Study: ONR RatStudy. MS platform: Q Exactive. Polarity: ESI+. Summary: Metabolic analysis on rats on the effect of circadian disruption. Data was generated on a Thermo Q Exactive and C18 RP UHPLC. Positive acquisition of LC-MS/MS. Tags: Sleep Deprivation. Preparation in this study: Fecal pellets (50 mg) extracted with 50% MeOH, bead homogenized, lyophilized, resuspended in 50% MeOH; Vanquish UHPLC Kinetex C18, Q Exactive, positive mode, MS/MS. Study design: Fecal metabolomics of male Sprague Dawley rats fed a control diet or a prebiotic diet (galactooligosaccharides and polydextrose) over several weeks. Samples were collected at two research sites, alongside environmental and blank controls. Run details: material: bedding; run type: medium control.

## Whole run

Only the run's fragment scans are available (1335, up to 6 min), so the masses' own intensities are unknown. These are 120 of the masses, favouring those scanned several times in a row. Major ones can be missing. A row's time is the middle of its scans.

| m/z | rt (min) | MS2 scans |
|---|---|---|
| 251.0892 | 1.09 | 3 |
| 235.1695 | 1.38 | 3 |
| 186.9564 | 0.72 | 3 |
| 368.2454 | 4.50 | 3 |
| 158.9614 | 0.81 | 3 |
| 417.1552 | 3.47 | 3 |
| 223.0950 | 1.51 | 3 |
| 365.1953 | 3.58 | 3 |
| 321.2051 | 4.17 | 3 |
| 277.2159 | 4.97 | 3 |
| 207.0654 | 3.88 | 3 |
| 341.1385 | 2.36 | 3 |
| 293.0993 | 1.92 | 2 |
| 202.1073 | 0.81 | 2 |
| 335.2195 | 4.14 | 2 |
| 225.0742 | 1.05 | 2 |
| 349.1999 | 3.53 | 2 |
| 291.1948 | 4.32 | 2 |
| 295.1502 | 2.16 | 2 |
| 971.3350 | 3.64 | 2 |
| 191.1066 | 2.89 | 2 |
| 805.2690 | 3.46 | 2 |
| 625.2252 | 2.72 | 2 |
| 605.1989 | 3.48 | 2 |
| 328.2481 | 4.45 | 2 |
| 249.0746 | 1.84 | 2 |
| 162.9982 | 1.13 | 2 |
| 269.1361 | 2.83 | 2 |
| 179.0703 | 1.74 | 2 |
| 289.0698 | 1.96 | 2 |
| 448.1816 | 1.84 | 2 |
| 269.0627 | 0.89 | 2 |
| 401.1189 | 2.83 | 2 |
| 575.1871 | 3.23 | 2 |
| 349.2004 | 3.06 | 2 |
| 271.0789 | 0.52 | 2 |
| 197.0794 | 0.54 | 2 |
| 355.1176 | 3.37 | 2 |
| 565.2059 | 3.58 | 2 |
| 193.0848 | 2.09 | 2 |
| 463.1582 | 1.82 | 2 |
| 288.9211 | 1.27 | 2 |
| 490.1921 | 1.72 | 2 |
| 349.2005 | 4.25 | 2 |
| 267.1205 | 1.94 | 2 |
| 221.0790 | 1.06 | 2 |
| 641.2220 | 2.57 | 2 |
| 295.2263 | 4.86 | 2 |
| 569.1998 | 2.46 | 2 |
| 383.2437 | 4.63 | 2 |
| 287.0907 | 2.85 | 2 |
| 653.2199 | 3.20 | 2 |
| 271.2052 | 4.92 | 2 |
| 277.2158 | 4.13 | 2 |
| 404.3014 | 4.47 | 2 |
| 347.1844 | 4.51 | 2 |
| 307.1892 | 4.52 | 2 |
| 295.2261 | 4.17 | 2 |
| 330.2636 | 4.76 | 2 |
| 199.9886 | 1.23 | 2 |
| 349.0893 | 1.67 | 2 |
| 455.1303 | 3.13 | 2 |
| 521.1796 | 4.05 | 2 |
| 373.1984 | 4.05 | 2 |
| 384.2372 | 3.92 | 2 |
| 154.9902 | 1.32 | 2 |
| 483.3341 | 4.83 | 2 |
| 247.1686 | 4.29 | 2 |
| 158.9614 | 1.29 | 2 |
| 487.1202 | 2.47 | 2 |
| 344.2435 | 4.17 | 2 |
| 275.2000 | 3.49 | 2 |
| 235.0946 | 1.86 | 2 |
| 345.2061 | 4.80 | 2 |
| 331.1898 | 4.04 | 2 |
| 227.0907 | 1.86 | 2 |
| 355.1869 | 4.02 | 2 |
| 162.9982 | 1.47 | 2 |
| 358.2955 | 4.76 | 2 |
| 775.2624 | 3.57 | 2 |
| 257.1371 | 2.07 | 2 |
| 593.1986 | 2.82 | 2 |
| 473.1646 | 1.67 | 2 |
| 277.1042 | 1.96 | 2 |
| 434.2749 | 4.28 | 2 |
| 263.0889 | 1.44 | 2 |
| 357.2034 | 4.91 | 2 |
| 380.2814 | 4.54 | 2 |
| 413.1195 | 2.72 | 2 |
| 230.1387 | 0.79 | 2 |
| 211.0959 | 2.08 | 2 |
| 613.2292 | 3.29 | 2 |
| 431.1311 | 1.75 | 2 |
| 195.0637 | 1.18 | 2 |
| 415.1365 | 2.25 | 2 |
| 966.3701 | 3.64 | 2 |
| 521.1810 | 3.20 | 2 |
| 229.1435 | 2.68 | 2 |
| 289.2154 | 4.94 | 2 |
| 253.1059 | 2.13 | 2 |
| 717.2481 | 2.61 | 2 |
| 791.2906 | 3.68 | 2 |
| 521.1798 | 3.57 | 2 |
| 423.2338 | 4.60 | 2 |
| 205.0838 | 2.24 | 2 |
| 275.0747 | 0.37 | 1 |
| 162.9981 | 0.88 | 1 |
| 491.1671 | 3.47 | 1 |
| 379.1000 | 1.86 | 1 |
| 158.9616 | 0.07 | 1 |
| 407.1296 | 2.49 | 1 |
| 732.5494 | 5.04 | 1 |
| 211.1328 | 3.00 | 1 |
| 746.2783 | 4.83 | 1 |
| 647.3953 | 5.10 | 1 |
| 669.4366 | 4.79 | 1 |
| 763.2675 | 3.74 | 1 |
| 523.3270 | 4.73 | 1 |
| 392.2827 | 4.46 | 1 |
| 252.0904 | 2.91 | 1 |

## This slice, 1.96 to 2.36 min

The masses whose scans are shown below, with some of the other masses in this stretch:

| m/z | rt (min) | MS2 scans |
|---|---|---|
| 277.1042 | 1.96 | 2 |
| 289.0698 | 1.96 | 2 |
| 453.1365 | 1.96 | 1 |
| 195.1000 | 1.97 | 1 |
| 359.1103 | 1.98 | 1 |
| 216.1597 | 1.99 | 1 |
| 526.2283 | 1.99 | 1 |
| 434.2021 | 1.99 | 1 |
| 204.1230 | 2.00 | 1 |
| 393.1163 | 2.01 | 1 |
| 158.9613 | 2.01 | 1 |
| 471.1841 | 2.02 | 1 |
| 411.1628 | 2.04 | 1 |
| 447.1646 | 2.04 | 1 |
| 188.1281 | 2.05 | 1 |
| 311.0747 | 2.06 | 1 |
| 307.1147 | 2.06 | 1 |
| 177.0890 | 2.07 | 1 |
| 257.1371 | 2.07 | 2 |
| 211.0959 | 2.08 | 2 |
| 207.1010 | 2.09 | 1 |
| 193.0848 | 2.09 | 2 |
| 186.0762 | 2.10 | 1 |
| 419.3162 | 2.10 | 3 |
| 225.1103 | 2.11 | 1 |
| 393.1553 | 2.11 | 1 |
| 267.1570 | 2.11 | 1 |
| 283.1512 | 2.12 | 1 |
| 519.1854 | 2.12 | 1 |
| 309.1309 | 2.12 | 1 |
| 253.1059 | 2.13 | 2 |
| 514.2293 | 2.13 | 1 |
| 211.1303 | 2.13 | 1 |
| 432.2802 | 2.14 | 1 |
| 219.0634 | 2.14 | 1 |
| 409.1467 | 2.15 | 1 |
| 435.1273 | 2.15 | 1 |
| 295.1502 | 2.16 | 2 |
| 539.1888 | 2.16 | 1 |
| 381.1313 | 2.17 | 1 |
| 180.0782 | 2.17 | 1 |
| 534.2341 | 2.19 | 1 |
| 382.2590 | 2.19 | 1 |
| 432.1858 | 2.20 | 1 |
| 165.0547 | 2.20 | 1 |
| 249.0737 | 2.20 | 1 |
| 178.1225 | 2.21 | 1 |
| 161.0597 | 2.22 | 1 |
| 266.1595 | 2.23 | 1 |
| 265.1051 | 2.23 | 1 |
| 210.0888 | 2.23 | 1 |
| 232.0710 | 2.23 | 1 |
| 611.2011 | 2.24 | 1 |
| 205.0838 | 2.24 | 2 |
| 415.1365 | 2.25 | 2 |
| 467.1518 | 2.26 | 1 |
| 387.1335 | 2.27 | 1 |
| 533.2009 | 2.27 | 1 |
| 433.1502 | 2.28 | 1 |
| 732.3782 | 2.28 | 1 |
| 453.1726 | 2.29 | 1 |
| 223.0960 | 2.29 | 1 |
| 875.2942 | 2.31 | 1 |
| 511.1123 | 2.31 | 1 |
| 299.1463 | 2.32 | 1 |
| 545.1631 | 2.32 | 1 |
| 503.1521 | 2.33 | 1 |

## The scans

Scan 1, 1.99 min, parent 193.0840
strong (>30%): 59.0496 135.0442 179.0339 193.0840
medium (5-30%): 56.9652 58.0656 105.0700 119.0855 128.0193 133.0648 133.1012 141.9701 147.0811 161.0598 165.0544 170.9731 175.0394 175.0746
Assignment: Ion formula C9H14NaO3+; adduct and structure open. Another ion of the same compound would help confirm this.

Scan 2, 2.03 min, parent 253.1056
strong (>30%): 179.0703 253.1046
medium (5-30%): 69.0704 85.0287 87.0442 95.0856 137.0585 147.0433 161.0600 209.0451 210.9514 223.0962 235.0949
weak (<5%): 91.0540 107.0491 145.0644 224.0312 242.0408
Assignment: Precursor loses H2O to 235.0949, CH2O to 223.0962, C6H10O4 to 107.0491, C6H10O5 to 91.0540. By mass alone: 95.0856 C7H11+, 91.0540 C7H7+, 87.0442 C4H7O2+, 85.0287 C4H5O2+, 69.0704 C5H9+.

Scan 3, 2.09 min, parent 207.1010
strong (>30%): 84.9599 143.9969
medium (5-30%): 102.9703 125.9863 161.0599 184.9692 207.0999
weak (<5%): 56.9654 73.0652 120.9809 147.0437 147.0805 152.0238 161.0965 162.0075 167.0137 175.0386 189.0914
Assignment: Reads as calcium adduct ion (CaC6H19N2O3+).

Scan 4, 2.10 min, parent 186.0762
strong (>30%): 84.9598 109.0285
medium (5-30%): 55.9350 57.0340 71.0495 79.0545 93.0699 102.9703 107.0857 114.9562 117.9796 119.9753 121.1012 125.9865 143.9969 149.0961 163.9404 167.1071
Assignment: Ion formula probably C8H12NO4+. Much of the strong signal is not assigned to this ion.

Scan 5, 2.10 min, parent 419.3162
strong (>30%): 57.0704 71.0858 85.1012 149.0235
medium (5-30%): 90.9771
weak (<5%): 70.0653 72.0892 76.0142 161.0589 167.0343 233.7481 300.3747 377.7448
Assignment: Ion C26H43O4+, likely [M+H]+ of C26H42O4; structure open. Class: Benzene and substituted derivatives.
Fragment ions: 57.0704 C4H9+; 71.0858 C5H11+; 85.1012 C6H13+; 149.0235 C8H5O3+; 161.0589 C10H9O2+

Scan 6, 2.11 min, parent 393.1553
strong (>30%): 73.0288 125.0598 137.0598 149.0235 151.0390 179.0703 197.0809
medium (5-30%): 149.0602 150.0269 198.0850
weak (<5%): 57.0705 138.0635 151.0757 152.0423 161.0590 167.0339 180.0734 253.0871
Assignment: Ion formula C20H25O8+; adduct and structure open. Class: Organooxygen compounds.
Fragment ions: 57.0705 C4H9+; 73.0288 C3H5O2+; 125.0598 C7H9O2+; 137.0598 C8H9O2+; 149.0235 C8H5O3+; 149.0602 C9H9O2+; 151.0390 C8H7O3+; 179.0703 C10H11O3+; 197.0809 C10H13O4+ loss of C10H12O4

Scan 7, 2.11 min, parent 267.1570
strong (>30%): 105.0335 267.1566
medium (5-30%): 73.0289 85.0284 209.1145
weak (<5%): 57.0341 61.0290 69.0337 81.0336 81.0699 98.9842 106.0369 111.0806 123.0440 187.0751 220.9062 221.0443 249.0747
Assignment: By mass alone: 85.0284 C4H5O2+, 81.0699 C6H9+, 73.0289 C3H5O2+, 69.0337 C4H5O+, 57.0341 C3H5O+.

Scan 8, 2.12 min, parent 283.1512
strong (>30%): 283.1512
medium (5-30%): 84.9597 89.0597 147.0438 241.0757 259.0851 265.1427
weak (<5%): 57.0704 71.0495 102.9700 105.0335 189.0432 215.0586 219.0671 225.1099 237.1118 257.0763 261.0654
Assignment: Ion formula probably C13H24NaO5+. This spectrum alone may not be enough to confirm it.

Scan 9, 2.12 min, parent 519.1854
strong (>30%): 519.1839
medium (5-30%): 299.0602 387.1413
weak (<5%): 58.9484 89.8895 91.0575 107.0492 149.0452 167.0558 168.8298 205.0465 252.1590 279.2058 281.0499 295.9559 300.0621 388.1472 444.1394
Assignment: Ion C24H32NaO11+, likely [M+Na]+ of C24H32O11; structure open. Another ion of the same compound would help confirm this.
Fragment ions: 107.0492 C7H7O+; 149.0452 C5H9O5+; 167.0558 C5H11O6+; 205.0465 C9H10NaO4+; 281.0499 C9H13O10+; 387.1413 C19H24NaO7+ loss of C5H8O4; 519.1839 C24H32NaO11+ precursor

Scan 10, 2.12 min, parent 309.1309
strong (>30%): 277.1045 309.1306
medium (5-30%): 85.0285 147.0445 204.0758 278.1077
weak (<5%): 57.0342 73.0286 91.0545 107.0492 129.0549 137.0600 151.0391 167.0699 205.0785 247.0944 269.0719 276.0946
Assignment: Ion formula probably C14H22NaO6+.
Fragment ions: 85.0285 C4H5O2+; 147.0445 C9H7O2+; 204.0758 C10H13NaO3+•; 277.1045 C13H18NaO5+ loss of CH4O; 309.1306 C14H22NaO6+ precursor

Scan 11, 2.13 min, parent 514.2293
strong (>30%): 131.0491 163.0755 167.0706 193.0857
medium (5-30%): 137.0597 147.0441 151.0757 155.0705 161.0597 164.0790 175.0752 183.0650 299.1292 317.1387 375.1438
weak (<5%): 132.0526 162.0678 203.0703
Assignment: Comes out with scan 9, and the two masses fit one molecule, C24H32O11, as [M+Na]+ there and [M+NH4]+ here. So this ion is probably C24H36NO11+.
Fragment ions: 131.0491 C9H7O+; 137.0597 C8H9O2+; 147.0441 C9H7O2+; 151.0757 C9H11O2+; 155.0705 C8H11O3+; 161.0597 C10H9O2+; 163.0755 C10H11O2+; 167.0706 C9H11O3+; 175.0752 C11H11O2+; 183.0650 C9H11O4+; 193.0857 C11H13O3+; 317.1387 C18H21O5+ loss of C6H15NO6

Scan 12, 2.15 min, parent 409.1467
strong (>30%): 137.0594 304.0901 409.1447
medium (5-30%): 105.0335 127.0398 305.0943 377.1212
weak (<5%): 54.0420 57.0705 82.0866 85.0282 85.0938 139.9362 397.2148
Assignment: Precursor loses CH4O to 377.1212. By mass alone: 127.0398 C6H7O3+, 85.0282 C4H5O2+, 57.0705 C4H9+. Ranked ion formulas (unconfirmed): C24H25O4S+, score 0.43; C18H26NaO9+, score 0.19.

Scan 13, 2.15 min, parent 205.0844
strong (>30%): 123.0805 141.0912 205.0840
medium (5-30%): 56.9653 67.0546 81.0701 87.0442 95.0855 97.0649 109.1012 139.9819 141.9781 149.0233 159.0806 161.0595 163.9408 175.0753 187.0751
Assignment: Ion C10H14NaO3+, likely [M+Na]+ of C10H14O3; structure open. A better scan would help confirm this.
Ranked candidates for C10H14O3 [M+Na]+: 0.23 Dihydroconiferyl alcohol, COc1cc(CCCO)ccc1O; 0.77 not listed
Fragment ions: 67.0546 C5H7+ loss of C5H7NaO3; 81.0701 C6H9+ loss of C4H5NaO3; 87.0442 C4H7O2+ loss of C6H7NaO; 95.0855 C7H11+ loss of C3H3NaO3; 97.0649 C6H9O+ loss of C4H5NaO2; 109.1012 C8H13+ loss of C2HNaO3; 123.0805 C8H11O+ loss of C2H3NaO2; 141.0912 C8H13O2+ loss of C2HNaO; 205.0840 C10H14NaO3+ precursor

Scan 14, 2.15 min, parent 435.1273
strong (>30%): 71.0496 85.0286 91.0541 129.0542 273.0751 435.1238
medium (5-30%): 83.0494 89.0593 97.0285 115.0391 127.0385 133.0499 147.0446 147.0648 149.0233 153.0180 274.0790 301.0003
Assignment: Ion C21H23O10+, likely [M+H]+ of C21H22O10; structure open.
Fragment ions: 71.0496 C4H7O+; 83.0494 C5H7O+; 85.0286 C4H5O2+; 89.0593 C4H9O2+; 91.0541 C7H7+; 97.0285 C5H5O2+; 115.0391 C5H7O3+; 127.0385 C6H7O3+; 129.0542 C6H9O3+; 133.0499 C5H9O4+; 147.0446 C9H7O2+; 147.0648 C6H11O4+; 149.0233 C8H5O3+; 153.0180 C7H5O4+; 273.0751 C15H13O5+ loss of C6H10O5; 435.1238 C21H23O10+ precursor

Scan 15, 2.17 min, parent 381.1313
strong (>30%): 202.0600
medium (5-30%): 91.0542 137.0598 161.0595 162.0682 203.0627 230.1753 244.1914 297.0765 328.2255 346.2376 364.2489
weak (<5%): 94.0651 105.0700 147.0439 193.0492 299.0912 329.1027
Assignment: Ion formula probably C20H22NaO6+.
Fragment ions: 91.0542 C7H7+; 137.0598 C8H9O2+; 161.0595 C10H9O2+; 162.0682 C10H10O2+•; 193.0492 C10H9O4+ loss of C10H13NaO2; 202.0600 C10H11NaO3+•; 297.0765 C17H13O5+; 299.0912 C17H15O5+ loss of C3H7NaO

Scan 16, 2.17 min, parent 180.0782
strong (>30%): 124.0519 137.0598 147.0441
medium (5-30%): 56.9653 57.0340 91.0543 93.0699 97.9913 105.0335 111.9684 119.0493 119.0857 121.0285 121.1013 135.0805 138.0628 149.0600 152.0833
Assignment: Ion C8H10N3O2+, likely [M+H]+ of C8H9N3O2; structure open.

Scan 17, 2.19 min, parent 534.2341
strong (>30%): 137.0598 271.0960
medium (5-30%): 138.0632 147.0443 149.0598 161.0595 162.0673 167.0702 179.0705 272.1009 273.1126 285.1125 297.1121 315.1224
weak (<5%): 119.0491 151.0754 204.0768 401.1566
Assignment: Ion C27H36NO10+, likely [M+NH4]+ of C27H32O10; structure open.
Ranked candidates for C27H32O10 [M+NH4]+: 0.44 COc1cc(C(O)C(CO)Oc2ccc(C(O)C(CO)c3ccc(O)c(OC)c3)cc2OC)ccc1O; 0.06 COc1cc(C(O)C(CO)Oc2ccc(C(O)C(CO)Oc3ccccc3OC)cc2OC)ccc1O; 0.50 not listed
Fragment ions: 137.0598 C8H9O2+; 147.0443 C9H7O2+; 149.0598 C9H9O2+; 161.0595 C10H9O2+; 167.0702 C9H11O3+; 179.0705 C10H11O3+; 271.0960 C16H15O4+; 273.1126 C16H17O4+; 285.1125 C17H17O4+; 297.1121 C18H17O4+; 315.1224 C18H19O5+

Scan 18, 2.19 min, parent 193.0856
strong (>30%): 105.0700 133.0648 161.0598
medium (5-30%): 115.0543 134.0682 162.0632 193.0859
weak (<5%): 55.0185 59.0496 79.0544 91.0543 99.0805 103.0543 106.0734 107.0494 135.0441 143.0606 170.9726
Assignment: Ion formula C11H13O3+; adduct and structure open.
Fragment ions: 105.0700 C8H9+ loss of C3H4O3; 115.0543 C9H7+ loss of C2H6O3; 133.0648 C9H9O+ loss of C2H4O2; 161.0598 C10H9O2+ loss of CH4O; 193.0859 C11H13O3+ precursor

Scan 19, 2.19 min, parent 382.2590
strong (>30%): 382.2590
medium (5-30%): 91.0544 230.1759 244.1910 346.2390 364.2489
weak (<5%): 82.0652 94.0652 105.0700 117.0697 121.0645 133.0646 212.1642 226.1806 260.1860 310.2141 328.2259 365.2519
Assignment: Ion C21H36NO5+, likely [M+H]+ of C21H35NO5; structure open.
Fragment ions: 82.0652 C5H8N+; 91.0544 C7H7+; 94.0652 C6H8N+; 105.0700 C8H9+; 117.0697 C9H9+; 121.0645 C8H9O+; 133.0646 C9H9O+; 212.1642 C12H22NO2+ loss of C9H14O3; 226.1806 C13H24NO2+ loss of C8H12O3; 230.1759 C12H24NO3+ loss of C9H12O2; 244.1910 C13H26NO3+ loss of C8H10O2; 260.1860 C13H26NO4+ loss of C8H10O; 328.2259 C21H30NO2+ loss of 3 H2O; 346.2390 C21H32NO3+ loss of 2 H2O; 364.2489 C21H34NO4+ loss of H2O; 382.2590 C21H36NO5+ precursor

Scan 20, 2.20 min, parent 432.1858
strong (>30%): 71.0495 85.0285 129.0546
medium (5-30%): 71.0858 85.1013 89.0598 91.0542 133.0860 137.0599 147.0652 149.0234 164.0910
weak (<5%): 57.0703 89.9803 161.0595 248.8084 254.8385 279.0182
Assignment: Ion C19H30NO10+, likely [M+NH4]+ of C19H26O10; structure open.
Fragment ions: 71.0495 C4H7O+; 71.0858 C5H11+; 85.0285 C4H5O2+; 85.1013 C6H13+; 89.0598 C4H9O2+; 91.0542 C7H7+; 129.0546 C6H9O3+; 133.0860 C6H13O3+; 137.0599 C8H9O2+; 147.0652 C6H11O4+; 149.0234 C8H5O3+; 161.0595 C10H9O2+; 164.0910 C6H14NO4+

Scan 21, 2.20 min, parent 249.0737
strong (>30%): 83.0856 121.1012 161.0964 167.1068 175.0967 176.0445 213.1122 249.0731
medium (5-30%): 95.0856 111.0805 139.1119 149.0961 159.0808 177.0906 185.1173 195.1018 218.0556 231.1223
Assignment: By mass alone: 121.1012 C9H13+, 95.0856 C7H11+, 83.0856 C6H11+.

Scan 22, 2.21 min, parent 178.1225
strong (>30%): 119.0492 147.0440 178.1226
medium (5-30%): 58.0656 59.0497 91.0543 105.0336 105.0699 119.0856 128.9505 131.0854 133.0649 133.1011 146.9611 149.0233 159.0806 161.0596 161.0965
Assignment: Ion formula C11H16NO+; adduct and structure open.
Ranked candidates for C11H15NO [M+H]+: 0.09 MMAI, COc1cc2c(cc1C)CC(N)C2; 0.08 NCC1c2occc2CCC12CC2; 0.03 NCC1CCc2occc2C12CC2; 0.80 not listed
Fragment ions: 58.0656 C3H8N+ loss of C8H8O; 59.0497 C3H7O+ loss of C8H9N; 91.0543 C7H7+ loss of C4H9NO; 105.0336 C7H5O+ loss of C4H11N; 105.0699 C8H9+ loss of C3H7NO; 119.0492 C8H7O+ loss of C3H9N; 119.0856 C9H11+ loss of C2H5NO; 131.0854 C10H11+ loss of CH5NO; 133.0649 C9H9O+ loss of C2H7N; 133.1011 C10H13+ loss of CH3NO; 161.0965 C11H13O+ loss of NH3; 178.1226 C11H16NO+ precursor

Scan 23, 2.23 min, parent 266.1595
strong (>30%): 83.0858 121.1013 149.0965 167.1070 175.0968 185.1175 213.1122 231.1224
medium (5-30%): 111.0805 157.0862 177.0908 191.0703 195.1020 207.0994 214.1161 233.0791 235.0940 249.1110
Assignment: [M+NH4]+ of C11H20O6; a weak lead is 2,3-dihydroxyundecanedioic acid, O=C(O)CCCCCCCC(O)C(O)C(=O)O or something close to it.
Fragment ions: 83.0858 C6H11+ loss of C5H13NO6; 111.0805 C7H11O+; 121.1013 C9H13+; 149.0965 C10H13O+; 157.0862 C8H13O3+; 167.1070 C10H15O2+; 175.0968 C8H15O4+ loss of C3H9NO2; 177.0908 C11H13O2+; 185.1175 C10H17O3+; 195.1020 C11H15O3+; 213.1122 C11H17O4+ loss of 2 H2O + NH3; 231.1224 C11H19O5+ loss of H2O + NH3

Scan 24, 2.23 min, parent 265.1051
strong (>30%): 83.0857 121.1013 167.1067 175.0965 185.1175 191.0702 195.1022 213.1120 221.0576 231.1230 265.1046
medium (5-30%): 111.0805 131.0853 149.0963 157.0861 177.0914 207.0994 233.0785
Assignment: Precursor loses CH4O to 233.0785. By mass alone: 149.0963 C10H13O+, 131.0853 C10H11+, 121.1013 C9H13+, 83.0857 C6H11+.

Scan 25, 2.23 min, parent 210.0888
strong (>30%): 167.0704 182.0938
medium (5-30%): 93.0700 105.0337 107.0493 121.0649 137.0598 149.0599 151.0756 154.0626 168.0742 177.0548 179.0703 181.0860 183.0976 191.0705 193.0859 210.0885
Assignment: Precursor loses CO to 182.0938. By mass alone: 93.0700 C7H9+. Ranked ion formulas (unconfirmed): C7H17NO4P+, score 0.48.

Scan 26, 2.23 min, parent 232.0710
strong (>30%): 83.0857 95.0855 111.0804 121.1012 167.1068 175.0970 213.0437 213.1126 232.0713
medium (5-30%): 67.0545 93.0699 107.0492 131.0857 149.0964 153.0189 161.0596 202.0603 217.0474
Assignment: Precursor loses CH2O to 202.0603. By mass alone: 93.0699 C7H9+, 67.0545 C5H7+.

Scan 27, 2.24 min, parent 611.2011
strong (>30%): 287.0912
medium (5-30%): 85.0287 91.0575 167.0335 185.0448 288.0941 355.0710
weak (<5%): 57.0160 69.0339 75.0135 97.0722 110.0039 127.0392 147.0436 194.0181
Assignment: Ion C28H35O15+, likely [M+H]+ of C28H34O15; structure open. Class: Flavonoids.
Fragment ions: 69.0339 C4H5O+; 85.0287 C4H5O2+; 127.0392 C6H7O3+; 147.0436 C9H7O2+; 167.0335 C8H7O4+; 185.0448 C8H9O5+; 287.0912 C16H15O5+

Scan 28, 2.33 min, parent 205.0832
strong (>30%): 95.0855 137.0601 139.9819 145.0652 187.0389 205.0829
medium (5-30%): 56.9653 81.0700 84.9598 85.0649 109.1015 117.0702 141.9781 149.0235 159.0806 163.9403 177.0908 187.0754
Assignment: Ion C10H14NaO3+, likely [M+Na]+ of C10H14O3; structure open.

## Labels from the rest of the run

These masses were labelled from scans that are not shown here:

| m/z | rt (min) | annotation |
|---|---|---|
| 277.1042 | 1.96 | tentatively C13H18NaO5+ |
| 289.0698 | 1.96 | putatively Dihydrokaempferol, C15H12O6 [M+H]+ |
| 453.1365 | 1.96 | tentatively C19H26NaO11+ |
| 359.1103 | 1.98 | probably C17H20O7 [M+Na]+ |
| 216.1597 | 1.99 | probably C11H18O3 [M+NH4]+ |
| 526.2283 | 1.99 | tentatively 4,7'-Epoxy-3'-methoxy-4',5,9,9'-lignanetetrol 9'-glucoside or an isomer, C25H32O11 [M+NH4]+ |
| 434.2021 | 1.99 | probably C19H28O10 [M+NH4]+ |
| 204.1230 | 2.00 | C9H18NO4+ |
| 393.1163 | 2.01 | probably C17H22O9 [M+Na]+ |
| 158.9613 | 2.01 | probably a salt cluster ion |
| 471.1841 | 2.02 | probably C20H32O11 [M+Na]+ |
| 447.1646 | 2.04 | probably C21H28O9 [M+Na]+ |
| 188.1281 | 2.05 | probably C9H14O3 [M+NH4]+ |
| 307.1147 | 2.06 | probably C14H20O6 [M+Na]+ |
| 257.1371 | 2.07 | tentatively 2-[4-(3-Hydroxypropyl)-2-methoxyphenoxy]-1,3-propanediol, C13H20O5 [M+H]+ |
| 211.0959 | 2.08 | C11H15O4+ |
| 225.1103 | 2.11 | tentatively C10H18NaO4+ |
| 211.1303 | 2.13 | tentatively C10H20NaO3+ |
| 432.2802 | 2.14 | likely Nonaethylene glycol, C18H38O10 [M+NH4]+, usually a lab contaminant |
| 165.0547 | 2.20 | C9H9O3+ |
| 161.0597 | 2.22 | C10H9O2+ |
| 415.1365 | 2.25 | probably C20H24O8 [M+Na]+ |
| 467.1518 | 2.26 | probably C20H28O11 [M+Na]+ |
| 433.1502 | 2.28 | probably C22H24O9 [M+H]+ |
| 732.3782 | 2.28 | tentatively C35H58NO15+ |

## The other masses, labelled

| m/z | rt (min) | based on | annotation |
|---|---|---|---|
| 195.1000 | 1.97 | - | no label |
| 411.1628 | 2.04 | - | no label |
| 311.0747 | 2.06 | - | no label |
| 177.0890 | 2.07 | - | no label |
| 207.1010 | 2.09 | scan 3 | probably a calcium adduct ion |
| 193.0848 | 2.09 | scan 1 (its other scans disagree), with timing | probably [M+Na]+ of the molecule that gives 188.1281 (C9H14O3) |
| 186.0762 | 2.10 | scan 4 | tentatively C8H12NO4+ (the spectrum may be mixed) |
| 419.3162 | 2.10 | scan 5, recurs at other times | probably C26H42O4 [M+H]+ (perhaps background, or a peak's tail) |
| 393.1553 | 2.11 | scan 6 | C20H25O8+ |
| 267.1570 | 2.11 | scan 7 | no label |
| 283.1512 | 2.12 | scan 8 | tentatively C13H24NaO5+ |
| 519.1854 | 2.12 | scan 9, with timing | probably [M+Na]+ of the molecule that gives 514.2293 (C24H32O11) |
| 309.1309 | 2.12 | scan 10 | tentatively C14H22NaO6+ |
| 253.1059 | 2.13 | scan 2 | no label |
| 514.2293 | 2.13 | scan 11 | probably C24H32O11 [M+NH4]+ |
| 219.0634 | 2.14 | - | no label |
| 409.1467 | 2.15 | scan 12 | no label |
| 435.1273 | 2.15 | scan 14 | probably C21H22O10 [M+H]+ |
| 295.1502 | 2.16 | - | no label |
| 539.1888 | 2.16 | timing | probably [M+Na]+ of the molecule that gives 534.2341 (C27H32O10) |
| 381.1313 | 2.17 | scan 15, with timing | tentatively C20H22NaO6+, though it may just be [2M+Na]+ of the molecule that gives 180.0782 (C8H9N3O2) |
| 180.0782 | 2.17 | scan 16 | probably C8H9N3O2 [M+H]+ |
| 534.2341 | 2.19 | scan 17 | probably C27H32O10 [M+NH4]+ |
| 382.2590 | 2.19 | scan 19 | probably C21H35NO5 [M+H]+ |
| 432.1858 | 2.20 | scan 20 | probably C19H26O10 [M+NH4]+ |
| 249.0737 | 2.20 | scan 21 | no label |
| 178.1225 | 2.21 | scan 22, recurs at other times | C11H16NO+ (perhaps background, or a peak's tail) |
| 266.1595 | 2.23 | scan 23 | tentatively 2,3-dihydroxyundecanedioic acid or an isomer, C11H20O6 [M+NH4]+ |
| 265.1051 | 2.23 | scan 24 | no label |
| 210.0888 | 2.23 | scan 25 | no label |
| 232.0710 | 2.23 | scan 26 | no label |
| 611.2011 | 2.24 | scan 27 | probably C28H34O15 [M+H]+ |
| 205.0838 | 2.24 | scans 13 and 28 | probably C10H14O3 [M+Na]+ |
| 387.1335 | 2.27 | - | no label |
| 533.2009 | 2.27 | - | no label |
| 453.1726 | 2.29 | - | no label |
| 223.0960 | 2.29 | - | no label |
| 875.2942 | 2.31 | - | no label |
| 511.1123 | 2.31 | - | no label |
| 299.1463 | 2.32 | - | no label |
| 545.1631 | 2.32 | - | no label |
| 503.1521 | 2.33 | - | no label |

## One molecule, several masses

- At 2.05 min, 2 masses probably come from one molecule, C9H14O3: 188.1281 [M+NH4]+ and 193.0848 [M+Na]+.
- At 2.13 min, 2 masses probably come from one molecule, C24H32O11: 514.2293 [M+NH4]+ and 519.1854 [M+Na]+.
- At 2.19 min, 2 masses probably come from one molecule, C27H32O10: 534.2341 [M+NH4]+ and 539.1888 [M+Na]+.